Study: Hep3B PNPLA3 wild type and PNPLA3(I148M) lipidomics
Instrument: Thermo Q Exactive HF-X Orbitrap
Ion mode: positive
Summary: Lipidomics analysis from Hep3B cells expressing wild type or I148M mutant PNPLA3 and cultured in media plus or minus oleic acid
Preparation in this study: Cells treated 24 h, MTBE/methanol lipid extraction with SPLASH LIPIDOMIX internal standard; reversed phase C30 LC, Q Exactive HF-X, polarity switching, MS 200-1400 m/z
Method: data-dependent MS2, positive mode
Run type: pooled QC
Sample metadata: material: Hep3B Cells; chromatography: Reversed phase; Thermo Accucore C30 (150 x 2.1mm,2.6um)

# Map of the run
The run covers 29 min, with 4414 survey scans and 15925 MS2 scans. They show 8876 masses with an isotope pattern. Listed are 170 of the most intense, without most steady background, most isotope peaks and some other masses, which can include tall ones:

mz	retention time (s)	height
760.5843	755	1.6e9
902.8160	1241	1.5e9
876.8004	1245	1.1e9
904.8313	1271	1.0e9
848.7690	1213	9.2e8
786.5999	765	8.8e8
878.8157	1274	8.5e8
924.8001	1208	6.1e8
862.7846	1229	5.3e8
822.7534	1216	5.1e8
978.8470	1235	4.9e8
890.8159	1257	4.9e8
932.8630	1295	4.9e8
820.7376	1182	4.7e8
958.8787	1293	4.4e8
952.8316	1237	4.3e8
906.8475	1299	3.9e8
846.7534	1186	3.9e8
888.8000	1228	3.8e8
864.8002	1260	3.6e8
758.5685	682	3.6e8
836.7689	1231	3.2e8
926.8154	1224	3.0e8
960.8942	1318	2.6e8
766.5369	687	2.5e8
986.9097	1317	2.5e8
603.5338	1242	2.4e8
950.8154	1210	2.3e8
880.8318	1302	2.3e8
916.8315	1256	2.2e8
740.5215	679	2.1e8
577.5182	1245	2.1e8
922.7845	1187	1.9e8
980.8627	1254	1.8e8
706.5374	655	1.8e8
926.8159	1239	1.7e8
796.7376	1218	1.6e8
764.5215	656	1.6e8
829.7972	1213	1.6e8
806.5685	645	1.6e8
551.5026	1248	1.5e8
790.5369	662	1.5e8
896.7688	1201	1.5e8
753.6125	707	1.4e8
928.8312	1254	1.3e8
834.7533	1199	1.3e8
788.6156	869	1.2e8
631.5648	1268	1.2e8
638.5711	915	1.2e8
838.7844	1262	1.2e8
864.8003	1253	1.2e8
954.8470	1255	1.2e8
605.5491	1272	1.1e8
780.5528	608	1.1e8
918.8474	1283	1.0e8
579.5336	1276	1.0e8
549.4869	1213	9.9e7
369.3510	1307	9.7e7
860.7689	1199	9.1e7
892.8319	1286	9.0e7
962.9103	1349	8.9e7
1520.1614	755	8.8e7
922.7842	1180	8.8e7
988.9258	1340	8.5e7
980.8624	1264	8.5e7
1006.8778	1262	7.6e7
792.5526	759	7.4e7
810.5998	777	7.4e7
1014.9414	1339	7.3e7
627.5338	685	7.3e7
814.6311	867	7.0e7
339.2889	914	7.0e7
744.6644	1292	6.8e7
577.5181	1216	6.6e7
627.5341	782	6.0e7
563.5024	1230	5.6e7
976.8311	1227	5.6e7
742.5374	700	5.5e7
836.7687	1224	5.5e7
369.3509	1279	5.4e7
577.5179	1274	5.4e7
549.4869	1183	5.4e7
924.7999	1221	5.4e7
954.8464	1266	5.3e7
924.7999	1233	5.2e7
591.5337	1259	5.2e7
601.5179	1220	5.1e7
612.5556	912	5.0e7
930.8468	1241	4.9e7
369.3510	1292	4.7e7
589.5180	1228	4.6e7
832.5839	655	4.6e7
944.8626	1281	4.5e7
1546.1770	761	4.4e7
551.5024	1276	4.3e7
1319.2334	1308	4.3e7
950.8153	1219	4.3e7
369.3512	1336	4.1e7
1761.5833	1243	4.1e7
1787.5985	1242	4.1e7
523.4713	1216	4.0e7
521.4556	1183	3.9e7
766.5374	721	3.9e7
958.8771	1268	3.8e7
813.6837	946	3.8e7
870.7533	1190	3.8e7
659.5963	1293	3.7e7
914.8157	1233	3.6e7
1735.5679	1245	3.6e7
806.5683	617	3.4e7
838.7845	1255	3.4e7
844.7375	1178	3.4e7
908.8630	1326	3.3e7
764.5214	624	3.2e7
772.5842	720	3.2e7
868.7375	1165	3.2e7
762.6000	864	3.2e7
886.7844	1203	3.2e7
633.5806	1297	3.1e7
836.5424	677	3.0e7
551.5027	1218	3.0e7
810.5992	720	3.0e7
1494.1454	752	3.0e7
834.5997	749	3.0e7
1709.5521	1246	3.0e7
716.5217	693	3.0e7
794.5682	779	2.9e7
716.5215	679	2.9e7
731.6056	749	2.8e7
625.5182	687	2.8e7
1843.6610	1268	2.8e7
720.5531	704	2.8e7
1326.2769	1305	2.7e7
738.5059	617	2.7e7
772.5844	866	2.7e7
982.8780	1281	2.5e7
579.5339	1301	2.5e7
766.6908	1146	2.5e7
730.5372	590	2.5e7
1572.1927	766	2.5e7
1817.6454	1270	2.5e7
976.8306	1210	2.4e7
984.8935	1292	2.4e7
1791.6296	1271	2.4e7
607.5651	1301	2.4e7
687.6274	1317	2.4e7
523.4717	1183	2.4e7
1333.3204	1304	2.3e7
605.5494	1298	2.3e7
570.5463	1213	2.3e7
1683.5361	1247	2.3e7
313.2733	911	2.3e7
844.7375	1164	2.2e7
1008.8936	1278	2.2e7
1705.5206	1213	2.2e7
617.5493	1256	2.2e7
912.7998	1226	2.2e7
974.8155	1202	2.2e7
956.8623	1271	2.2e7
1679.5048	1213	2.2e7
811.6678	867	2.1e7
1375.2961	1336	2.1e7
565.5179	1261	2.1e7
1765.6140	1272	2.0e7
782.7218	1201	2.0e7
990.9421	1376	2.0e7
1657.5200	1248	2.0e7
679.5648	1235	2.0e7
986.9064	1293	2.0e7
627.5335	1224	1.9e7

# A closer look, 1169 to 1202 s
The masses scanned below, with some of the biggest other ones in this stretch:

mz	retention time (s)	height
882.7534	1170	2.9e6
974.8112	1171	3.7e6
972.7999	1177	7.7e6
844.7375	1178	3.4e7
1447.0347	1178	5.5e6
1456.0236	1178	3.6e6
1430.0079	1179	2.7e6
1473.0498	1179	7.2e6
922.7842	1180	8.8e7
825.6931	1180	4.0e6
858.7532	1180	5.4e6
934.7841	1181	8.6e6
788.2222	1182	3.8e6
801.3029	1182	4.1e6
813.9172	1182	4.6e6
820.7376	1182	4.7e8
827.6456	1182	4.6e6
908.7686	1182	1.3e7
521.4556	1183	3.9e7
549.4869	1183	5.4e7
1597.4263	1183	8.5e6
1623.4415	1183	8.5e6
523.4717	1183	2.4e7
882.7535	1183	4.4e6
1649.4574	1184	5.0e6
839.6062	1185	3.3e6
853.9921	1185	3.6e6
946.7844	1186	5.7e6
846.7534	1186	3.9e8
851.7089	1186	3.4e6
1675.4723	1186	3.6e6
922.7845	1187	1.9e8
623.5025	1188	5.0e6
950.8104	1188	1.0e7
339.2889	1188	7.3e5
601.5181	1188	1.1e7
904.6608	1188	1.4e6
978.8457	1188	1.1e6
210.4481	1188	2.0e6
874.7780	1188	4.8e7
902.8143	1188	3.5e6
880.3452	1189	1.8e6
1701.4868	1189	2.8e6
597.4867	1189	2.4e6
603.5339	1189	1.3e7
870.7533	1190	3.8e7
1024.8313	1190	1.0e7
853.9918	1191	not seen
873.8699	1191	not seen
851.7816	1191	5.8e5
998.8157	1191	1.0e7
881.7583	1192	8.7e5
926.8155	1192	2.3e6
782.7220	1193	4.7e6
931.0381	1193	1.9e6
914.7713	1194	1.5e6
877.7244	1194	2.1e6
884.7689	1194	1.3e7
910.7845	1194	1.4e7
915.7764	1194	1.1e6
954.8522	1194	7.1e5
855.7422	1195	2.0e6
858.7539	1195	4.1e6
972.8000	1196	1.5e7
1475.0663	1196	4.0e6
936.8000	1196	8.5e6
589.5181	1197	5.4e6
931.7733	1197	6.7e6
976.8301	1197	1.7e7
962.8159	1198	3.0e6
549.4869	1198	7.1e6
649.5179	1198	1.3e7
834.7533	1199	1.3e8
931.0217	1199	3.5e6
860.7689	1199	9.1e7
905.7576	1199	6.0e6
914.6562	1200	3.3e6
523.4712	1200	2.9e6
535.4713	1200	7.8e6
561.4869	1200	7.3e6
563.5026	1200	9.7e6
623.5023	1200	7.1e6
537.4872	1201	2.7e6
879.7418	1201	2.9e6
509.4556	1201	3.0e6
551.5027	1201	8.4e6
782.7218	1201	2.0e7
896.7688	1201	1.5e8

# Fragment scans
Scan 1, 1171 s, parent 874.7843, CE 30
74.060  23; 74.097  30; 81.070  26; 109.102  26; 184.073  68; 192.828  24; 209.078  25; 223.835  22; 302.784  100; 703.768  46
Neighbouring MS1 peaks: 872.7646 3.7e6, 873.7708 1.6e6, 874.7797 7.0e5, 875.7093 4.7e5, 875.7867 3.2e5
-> Unknown.

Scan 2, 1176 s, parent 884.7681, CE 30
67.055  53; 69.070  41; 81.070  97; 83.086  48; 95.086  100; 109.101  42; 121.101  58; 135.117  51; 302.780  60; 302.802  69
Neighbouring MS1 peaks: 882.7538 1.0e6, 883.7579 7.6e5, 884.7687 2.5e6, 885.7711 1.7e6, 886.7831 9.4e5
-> Ion formula probably C56H102NO6+.
Peaks:
  m/z 135.117 C10H15+
  m/z 121.101 C9H13+
  m/z 109.101 C8H13+
  m/z 95.086 C7H11+
  m/z 83.086 C6H11+
  m/z 81.070 C6H9+
  m/z 69.070 C5H9+
  m/z 67.055 C5H7+

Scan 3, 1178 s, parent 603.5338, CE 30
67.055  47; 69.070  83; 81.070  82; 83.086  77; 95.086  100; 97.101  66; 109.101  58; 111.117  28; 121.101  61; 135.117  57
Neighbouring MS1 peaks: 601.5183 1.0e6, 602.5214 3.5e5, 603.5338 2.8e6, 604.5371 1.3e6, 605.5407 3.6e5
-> The ion is C39H71O4+. Estimated probability 1.00. Class: Glycerolipids.
Peaks:
  m/z 135.117 C10H15+
  m/z 121.101 C9H13+
  m/z 111.117 C8H15+
  m/z 109.101 C8H13+
  m/z 97.101 C7H13+
  m/z 95.086 C7H11+
  m/z 83.086 C6H11+
  m/z 81.070 C6H9+
  m/z 69.070 C5H9+
  m/z 67.055 C5H7+

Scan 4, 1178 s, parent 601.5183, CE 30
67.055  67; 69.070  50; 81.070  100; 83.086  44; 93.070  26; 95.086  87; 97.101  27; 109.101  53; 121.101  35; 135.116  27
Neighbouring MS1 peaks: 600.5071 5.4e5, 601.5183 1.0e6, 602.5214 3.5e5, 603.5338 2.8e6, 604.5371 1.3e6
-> The ion is C39H69O4+. Estimated probability 0.99.
Peaks:
  m/z 135.116 C10H15+
  m/z 121.101 C9H13+
  m/z 109.101 C8H13+
  m/z 97.101 C7H13+
  m/z 95.086 C7H11+
  m/z 93.070 C7H9+
  m/z 83.086 C6H11+
  m/z 81.070 C6H9+
  m/z 69.070 C5H9+
  m/z 67.055 C5H7+

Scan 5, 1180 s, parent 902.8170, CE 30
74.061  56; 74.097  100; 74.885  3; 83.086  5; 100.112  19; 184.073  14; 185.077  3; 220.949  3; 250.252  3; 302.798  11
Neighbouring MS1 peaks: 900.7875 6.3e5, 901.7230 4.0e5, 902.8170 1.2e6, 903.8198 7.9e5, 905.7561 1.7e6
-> Unknown.

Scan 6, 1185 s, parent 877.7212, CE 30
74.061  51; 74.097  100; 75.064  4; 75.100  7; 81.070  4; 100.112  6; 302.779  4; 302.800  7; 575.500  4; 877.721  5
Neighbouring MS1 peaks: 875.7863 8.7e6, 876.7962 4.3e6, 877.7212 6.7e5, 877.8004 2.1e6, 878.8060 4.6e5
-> Unassigned. The spectrum may be mixed.

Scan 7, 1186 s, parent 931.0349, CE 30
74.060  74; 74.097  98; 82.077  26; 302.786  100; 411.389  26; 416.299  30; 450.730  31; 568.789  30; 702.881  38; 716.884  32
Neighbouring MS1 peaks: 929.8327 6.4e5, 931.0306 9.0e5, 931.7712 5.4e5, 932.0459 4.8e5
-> Unknown.

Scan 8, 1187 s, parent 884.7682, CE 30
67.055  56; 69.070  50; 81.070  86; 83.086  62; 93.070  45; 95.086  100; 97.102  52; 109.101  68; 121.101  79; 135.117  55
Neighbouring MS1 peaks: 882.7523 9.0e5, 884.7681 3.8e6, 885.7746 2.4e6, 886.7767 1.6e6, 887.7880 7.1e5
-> Ion formula probably C56H102NO6+.
Peaks:
  m/z 135.117 C10H15+
  m/z 121.101 C9H13+
  m/z 109.101 C8H13+
  m/z 97.102 C7H13+
  m/z 95.086 C7H11+
  m/z 93.070 C7H9+
  m/z 83.086 C6H11+
  m/z 81.070 C6H9+
  m/z 69.070 C5H9+
  m/z 67.055 C5H7+

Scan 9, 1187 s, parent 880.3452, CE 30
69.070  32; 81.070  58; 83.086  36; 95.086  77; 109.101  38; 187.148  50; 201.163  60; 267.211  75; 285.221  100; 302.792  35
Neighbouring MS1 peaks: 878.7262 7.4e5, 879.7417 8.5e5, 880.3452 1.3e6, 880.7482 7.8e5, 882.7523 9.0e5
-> Unassigned.

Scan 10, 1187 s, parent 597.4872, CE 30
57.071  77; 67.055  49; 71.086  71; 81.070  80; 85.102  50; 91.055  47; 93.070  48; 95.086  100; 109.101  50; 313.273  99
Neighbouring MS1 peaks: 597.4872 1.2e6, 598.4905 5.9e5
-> The ion is C39H65O4+. Estimated probability 0.93.
Peaks:
  m/z 109.101 C8H13+
  m/z 95.086 C7H11+
  m/z 93.070 C7H9+
  m/z 91.055 C7H7+
  m/z 85.102 C6H13+
  m/z 81.070 C6H9+
  m/z 71.086 C5H11+
  m/z 67.055 C5H7+
  m/z 57.071 C4H9+

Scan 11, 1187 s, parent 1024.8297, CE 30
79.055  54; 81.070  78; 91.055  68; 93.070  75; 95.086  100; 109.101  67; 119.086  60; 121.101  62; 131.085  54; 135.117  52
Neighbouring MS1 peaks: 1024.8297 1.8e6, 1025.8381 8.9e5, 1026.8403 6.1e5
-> Ion formula probably C67H110NO6+.
Peaks:
  m/z 135.117 C10H15+
  m/z 131.085 C10H11+
  m/z 121.101 C9H13+
  m/z 119.086 C9H11+
  m/z 109.101 C8H13+
  m/z 95.086 C7H11+
  m/z 93.070 C7H9+
  m/z 91.055 C7H7+
  m/z 81.070 C6H9+
  m/z 79.055 C6H7+

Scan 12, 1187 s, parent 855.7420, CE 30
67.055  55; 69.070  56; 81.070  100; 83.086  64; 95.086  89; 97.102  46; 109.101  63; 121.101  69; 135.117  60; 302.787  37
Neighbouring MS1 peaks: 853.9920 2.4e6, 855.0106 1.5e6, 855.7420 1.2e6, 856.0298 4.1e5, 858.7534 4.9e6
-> Not annotated.

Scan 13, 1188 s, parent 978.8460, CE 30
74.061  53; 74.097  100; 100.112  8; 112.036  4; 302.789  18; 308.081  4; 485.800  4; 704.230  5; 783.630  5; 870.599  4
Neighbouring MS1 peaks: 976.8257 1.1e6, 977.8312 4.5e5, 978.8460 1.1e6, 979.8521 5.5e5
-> No confident match or formula.

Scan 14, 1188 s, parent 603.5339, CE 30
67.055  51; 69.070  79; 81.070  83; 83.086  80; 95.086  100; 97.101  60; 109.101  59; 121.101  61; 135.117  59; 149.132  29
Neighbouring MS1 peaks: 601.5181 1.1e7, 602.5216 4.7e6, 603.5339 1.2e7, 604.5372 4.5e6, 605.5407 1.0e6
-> The ion is C39H71O4+. Estimated probability 1.00.
Peaks:
  m/z 149.132 C11H17+
  m/z 135.117 C10H15+
  m/z 121.101 C9H13+
  m/z 109.101 C8H13+
  m/z 97.101 C7H13+
  m/z 95.086 C7H11+
  m/z 83.086 C6H11+
  m/z 81.070 C6H9+
  m/z 69.070 C5H9+
  m/z 67.055 C5H7+

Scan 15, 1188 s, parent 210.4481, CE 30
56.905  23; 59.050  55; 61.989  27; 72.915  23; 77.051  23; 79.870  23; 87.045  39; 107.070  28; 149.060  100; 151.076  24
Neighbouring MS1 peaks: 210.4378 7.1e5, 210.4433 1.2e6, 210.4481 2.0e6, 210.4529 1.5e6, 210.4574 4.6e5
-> No annotation. The spectrum may be mixed.

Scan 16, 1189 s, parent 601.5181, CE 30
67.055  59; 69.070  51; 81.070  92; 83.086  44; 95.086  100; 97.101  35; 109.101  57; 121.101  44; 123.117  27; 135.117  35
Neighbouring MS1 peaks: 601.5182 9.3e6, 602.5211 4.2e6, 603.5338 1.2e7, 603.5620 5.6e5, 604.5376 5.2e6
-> The ion is C39H69O4+. Estimated probability 0.99. Class: Glycerolipids.
Peaks:
  m/z 135.117 C10H15+
  m/z 123.117 C9H15+
  m/z 121.101 C9H13+
  m/z 109.101 C8H13+
  m/z 97.101 C7H13+
  m/z 95.086 C7H11+
  m/z 83.086 C6H11+
  m/z 81.070 C6H9+
  m/z 69.070 C5H9+
  m/z 67.055 C5H7+

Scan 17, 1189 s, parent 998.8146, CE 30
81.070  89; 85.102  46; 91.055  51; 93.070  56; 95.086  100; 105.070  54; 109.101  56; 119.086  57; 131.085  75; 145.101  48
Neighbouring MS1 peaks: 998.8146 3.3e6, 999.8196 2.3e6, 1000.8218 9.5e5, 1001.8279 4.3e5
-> Ion formula probably C65H108NO6+.
Peaks:
  m/z 145.101 C11H13+
  m/z 131.085 C10H11+
  m/z 119.086 C9H11+
  m/z 109.101 C8H13+
  m/z 105.070 C8H9+
  m/z 95.086 C7H11+
  m/z 93.070 C7H9+
  m/z 91.055 C7H7+
  m/z 85.102 C6H13+
  m/z 81.070 C6H9+

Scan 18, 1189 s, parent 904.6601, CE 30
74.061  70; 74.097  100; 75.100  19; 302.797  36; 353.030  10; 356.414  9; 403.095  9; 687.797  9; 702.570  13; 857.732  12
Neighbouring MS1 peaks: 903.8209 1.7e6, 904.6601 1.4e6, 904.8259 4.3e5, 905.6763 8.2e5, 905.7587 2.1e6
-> No confident match or formula.

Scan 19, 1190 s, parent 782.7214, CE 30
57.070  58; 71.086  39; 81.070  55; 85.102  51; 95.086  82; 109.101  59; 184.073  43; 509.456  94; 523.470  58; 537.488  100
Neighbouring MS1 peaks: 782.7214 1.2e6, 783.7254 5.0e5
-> Level 3: TG 45:0 | C48H92O6 | [M+NH4]+.
Peaks:
  m/z 537.488 C34H65O4+
  m/z 109.101 C8H13+
  m/z 95.086 C7H11+
  m/z 85.102 C6H13+
  m/z 81.070 C6H9+
  m/z 71.086 C5H11+
  m/z 57.070 C4H9+

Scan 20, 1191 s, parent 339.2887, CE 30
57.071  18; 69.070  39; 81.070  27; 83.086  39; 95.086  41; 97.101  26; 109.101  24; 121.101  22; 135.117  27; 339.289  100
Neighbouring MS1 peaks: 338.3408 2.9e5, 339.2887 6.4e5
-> The ion is C21H39O3+. May be an in-source fragment. Estimated probability 1.00.
Peaks:
  m/z 339.289 C21H39O3+ precursor
  m/z 135.117 C10H15+
  m/z 121.101 C9H13+
  m/z 109.101 C8H13+
  m/z 97.101 C7H13+
  m/z 95.086 C7H11+
  m/z 83.086 C6H11+
  m/z 81.070 C6H9+
  m/z 69.070 C5H9+
  m/z 57.071 C4H9+

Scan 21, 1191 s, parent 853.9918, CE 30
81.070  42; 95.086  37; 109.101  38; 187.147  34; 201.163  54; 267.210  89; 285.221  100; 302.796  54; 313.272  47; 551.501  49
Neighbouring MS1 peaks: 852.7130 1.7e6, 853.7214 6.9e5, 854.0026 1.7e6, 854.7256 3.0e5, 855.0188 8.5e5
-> Not annotated.

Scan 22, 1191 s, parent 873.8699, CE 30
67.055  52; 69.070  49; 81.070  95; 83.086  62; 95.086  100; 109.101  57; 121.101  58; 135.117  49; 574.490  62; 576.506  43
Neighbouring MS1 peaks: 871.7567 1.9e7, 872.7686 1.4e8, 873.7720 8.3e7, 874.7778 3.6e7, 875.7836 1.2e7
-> No confident match or formula.

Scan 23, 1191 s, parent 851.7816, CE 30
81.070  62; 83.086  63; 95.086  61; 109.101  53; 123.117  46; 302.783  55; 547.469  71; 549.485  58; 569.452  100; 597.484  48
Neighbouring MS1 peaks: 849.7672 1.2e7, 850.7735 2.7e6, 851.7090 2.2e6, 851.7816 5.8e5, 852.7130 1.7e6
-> Ion formula probably C52H103N2O6+. Another ion of the same compound would help confirm this. Estimated probability 0.86. The spectrum may be mixed.
Peaks:
  m/z 597.484 C34H65N2O6+
  m/z 549.485 C30H65N2O6+
  m/z 547.469 C30H63N2O6+
  m/z 123.117 C9H15+
  m/z 109.101 C8H13+
  m/z 95.086 C7H11+
  m/z 83.086 C6H11+
  m/z 81.070 C6H9+

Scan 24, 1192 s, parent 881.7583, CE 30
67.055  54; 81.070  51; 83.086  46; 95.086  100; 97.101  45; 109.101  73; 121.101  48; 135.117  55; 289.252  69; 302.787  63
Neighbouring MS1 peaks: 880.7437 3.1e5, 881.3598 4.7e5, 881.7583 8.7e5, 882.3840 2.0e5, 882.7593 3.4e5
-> Ion formula probably C57H101O6+.
Peaks:
  m/z 135.117 C10H15+
  m/z 121.101 C9H13+
  m/z 109.101 C8H13+
  m/z 97.101 C7H13+
  m/z 95.086 C7H11+
  m/z 83.086 C6H11+
  m/z 81.070 C6H9+
  m/z 67.055 C5H7+

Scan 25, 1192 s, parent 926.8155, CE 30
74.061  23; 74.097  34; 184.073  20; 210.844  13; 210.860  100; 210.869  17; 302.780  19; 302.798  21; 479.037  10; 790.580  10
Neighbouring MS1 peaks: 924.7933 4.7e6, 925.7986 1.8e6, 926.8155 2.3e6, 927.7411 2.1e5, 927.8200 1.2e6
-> No confident match or formula.

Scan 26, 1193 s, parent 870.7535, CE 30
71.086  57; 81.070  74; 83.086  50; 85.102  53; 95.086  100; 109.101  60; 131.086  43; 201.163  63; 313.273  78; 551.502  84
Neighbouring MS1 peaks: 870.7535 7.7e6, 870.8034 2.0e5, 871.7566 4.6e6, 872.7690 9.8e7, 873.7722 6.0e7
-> Lipid: TG 52:5 (C55H96O6, [M+NH4]+).
Peaks:
  m/z 201.163 C15H21+
  m/z 131.086 C10H11+
  m/z 109.101 C8H13+
  m/z 95.086 C7H11+
  m/z 85.102 C6H13+
  m/z 83.086 C6H11+
  m/z 81.070 C6H9+
  m/z 71.086 C5H11+

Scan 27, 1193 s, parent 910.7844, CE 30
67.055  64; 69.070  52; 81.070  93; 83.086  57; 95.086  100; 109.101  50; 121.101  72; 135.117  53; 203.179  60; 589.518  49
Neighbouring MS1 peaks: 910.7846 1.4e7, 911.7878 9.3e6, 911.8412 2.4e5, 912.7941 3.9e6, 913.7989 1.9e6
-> Ion formula probably C58H104NO6+.
Peaks:
  m/z 203.179 C15H23+
  m/z 135.117 C10H15+
  m/z 121.101 C9H13+
  m/z 109.101 C8H13+
  m/z 95.086 C7H11+
  m/z 83.086 C6H11+
  m/z 81.070 C6H9+
  m/z 69.070 C5H9+
  m/z 67.055 C5H7+

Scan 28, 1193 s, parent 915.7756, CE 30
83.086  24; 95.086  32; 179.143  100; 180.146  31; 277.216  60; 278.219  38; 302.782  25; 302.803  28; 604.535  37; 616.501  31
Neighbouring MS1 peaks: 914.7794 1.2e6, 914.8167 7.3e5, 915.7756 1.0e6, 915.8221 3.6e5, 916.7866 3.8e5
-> Unassigned.

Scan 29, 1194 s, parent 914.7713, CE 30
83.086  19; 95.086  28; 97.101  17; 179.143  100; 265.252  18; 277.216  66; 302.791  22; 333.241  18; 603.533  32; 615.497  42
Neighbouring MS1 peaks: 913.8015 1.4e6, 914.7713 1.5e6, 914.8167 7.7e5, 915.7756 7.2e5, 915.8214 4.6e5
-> Unknown.

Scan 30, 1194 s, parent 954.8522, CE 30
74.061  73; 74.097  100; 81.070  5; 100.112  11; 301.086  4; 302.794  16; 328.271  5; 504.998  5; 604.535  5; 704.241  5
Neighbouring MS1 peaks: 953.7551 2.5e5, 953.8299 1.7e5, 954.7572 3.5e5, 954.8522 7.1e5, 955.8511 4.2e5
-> No confident match or formula.

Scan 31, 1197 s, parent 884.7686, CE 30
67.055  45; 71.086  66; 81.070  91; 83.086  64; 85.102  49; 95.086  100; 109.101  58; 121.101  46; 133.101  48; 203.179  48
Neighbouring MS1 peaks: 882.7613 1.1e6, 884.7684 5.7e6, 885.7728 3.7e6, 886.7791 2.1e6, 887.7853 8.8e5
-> Ion formula probably C56H102NO6+.
Peaks:
  m/z 203.179 C15H23+
  m/z 133.101 C10H13+
  m/z 121.101 C9H13+
  m/z 109.101 C8H13+
  m/z 95.086 C7H11+
  m/z 85.102 C6H13+
  m/z 83.086 C6H11+
  m/z 81.070 C6H9+
  m/z 71.086 C5H11+
  m/z 67.055 C5H7+

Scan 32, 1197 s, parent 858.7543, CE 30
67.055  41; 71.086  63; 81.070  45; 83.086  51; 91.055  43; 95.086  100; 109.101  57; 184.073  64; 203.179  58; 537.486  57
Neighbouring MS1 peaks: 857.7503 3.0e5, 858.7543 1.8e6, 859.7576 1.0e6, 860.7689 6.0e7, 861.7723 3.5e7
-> No confident match or formula.

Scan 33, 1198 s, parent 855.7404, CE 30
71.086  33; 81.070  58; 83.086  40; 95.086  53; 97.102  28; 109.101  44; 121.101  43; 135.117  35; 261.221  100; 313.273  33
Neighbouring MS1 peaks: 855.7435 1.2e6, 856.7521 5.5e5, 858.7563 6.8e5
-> Ion formula probably C55H99O6+. A better scan would help confirm this. Estimated probability 0.72.
Peaks:
  m/z 135.117 C10H15+
  m/z 121.101 C9H13+
  m/z 109.101 C8H13+
  m/z 97.102 C7H13+
  m/z 95.086 C7H11+
  m/z 83.086 C6H11+
  m/z 81.070 C6H9+
  m/z 71.086 C5H11+

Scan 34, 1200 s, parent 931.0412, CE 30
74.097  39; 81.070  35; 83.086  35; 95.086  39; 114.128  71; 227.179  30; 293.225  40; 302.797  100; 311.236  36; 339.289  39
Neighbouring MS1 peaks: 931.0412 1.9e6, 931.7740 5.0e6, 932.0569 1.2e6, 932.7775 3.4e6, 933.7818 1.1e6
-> No confident match or formula.

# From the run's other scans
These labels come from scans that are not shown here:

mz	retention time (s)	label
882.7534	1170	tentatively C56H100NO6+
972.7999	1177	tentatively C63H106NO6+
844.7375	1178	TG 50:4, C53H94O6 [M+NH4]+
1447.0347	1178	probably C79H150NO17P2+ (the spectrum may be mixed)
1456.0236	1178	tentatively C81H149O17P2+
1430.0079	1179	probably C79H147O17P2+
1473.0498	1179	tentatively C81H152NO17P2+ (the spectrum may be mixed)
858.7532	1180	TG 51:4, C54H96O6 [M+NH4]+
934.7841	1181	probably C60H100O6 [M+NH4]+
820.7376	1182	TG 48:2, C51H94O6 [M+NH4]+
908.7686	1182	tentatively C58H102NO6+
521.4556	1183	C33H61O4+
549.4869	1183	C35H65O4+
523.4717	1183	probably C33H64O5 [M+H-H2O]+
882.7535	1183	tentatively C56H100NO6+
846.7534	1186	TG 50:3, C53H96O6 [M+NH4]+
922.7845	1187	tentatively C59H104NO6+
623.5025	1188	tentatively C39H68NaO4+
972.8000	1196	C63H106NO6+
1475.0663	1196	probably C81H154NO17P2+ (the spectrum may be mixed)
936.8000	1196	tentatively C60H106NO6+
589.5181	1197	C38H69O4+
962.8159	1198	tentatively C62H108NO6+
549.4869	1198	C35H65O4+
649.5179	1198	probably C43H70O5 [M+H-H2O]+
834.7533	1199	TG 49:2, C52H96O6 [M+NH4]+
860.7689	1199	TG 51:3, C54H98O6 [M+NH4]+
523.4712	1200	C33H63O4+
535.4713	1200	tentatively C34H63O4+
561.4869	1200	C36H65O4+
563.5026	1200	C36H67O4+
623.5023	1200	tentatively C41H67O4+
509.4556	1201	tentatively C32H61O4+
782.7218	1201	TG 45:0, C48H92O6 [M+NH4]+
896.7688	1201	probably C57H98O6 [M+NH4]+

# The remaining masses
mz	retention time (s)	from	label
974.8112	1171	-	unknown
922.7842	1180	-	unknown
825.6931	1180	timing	probably [M+Na]+ of the molecule that gives 820.7376 (TG 48:2)
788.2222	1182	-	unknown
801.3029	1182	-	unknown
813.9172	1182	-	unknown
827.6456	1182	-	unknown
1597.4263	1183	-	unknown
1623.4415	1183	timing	probably [2M+NH4]+ of the molecule that gives 820.7376 (TG 48:2)
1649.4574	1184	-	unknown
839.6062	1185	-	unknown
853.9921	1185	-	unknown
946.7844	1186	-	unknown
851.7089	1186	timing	probably [M+Na]+ of the molecule that gives 846.7534 (TG 50:3)
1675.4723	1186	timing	probably [2M+NH4]+ of the molecule that gives 846.7534 (TG 50:3)
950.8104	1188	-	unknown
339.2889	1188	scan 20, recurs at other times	C21H39O3+ (perhaps background, or a peak's tail)
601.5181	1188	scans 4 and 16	C39H69O4+
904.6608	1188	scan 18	unknown
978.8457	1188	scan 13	unknown
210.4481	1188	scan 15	unknown
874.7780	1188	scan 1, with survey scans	probably an isotope peak of 872.7689
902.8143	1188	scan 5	unknown
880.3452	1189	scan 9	unknown
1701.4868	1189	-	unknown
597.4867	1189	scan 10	C39H65O4+
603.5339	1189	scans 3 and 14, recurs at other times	C39H71O4+ (perhaps background, or a peak's tail)
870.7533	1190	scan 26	TG 52:5, C55H96O6 [M+NH4]+
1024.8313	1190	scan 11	tentatively C67H110NO6+
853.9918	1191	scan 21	unknown
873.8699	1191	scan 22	unknown
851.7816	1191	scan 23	tentatively C52H103N2O6+ (the spectrum may be mixed)
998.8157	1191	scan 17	tentatively C65H108NO6+
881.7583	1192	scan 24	tentatively C57H101O6+
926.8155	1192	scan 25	unknown
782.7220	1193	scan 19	TG 45:0, C48H92O6 [M+NH4]+
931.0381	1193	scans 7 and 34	unknown
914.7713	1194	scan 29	unknown
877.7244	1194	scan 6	unknown
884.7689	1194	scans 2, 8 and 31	tentatively C56H102NO6+
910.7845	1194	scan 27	tentatively C58H104NO6+
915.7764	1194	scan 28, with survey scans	probably an isotope peak of 914.7763
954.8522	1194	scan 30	unknown
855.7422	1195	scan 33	tentatively C55H99O6+
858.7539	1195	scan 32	unknown
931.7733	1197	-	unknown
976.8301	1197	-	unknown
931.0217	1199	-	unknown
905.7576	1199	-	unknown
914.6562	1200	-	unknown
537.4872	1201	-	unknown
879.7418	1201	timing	probably [M+H]+ of the molecule that gives 896.7688 (C57H98O6)
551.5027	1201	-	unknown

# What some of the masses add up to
- At 1182 s, 3 masses probably come from one molecule, TG 48:2 (C51H94O6): 820.7376 [M+NH4]+, 825.6931 [M+Na]+ and 1623.4415 [2M+NH4]+.
- At 1186 s, 3 masses probably come from one molecule, TG 50:3 (C53H96O6): 846.7534 [M+NH4]+, 851.7089 [M+Na]+ and 1675.4723 [2M+NH4]+.
- At 1201 s, 2 masses probably come from one molecule, C57H98O6: 896.7688 [M+NH4]+ and 879.7418 [M+H]+.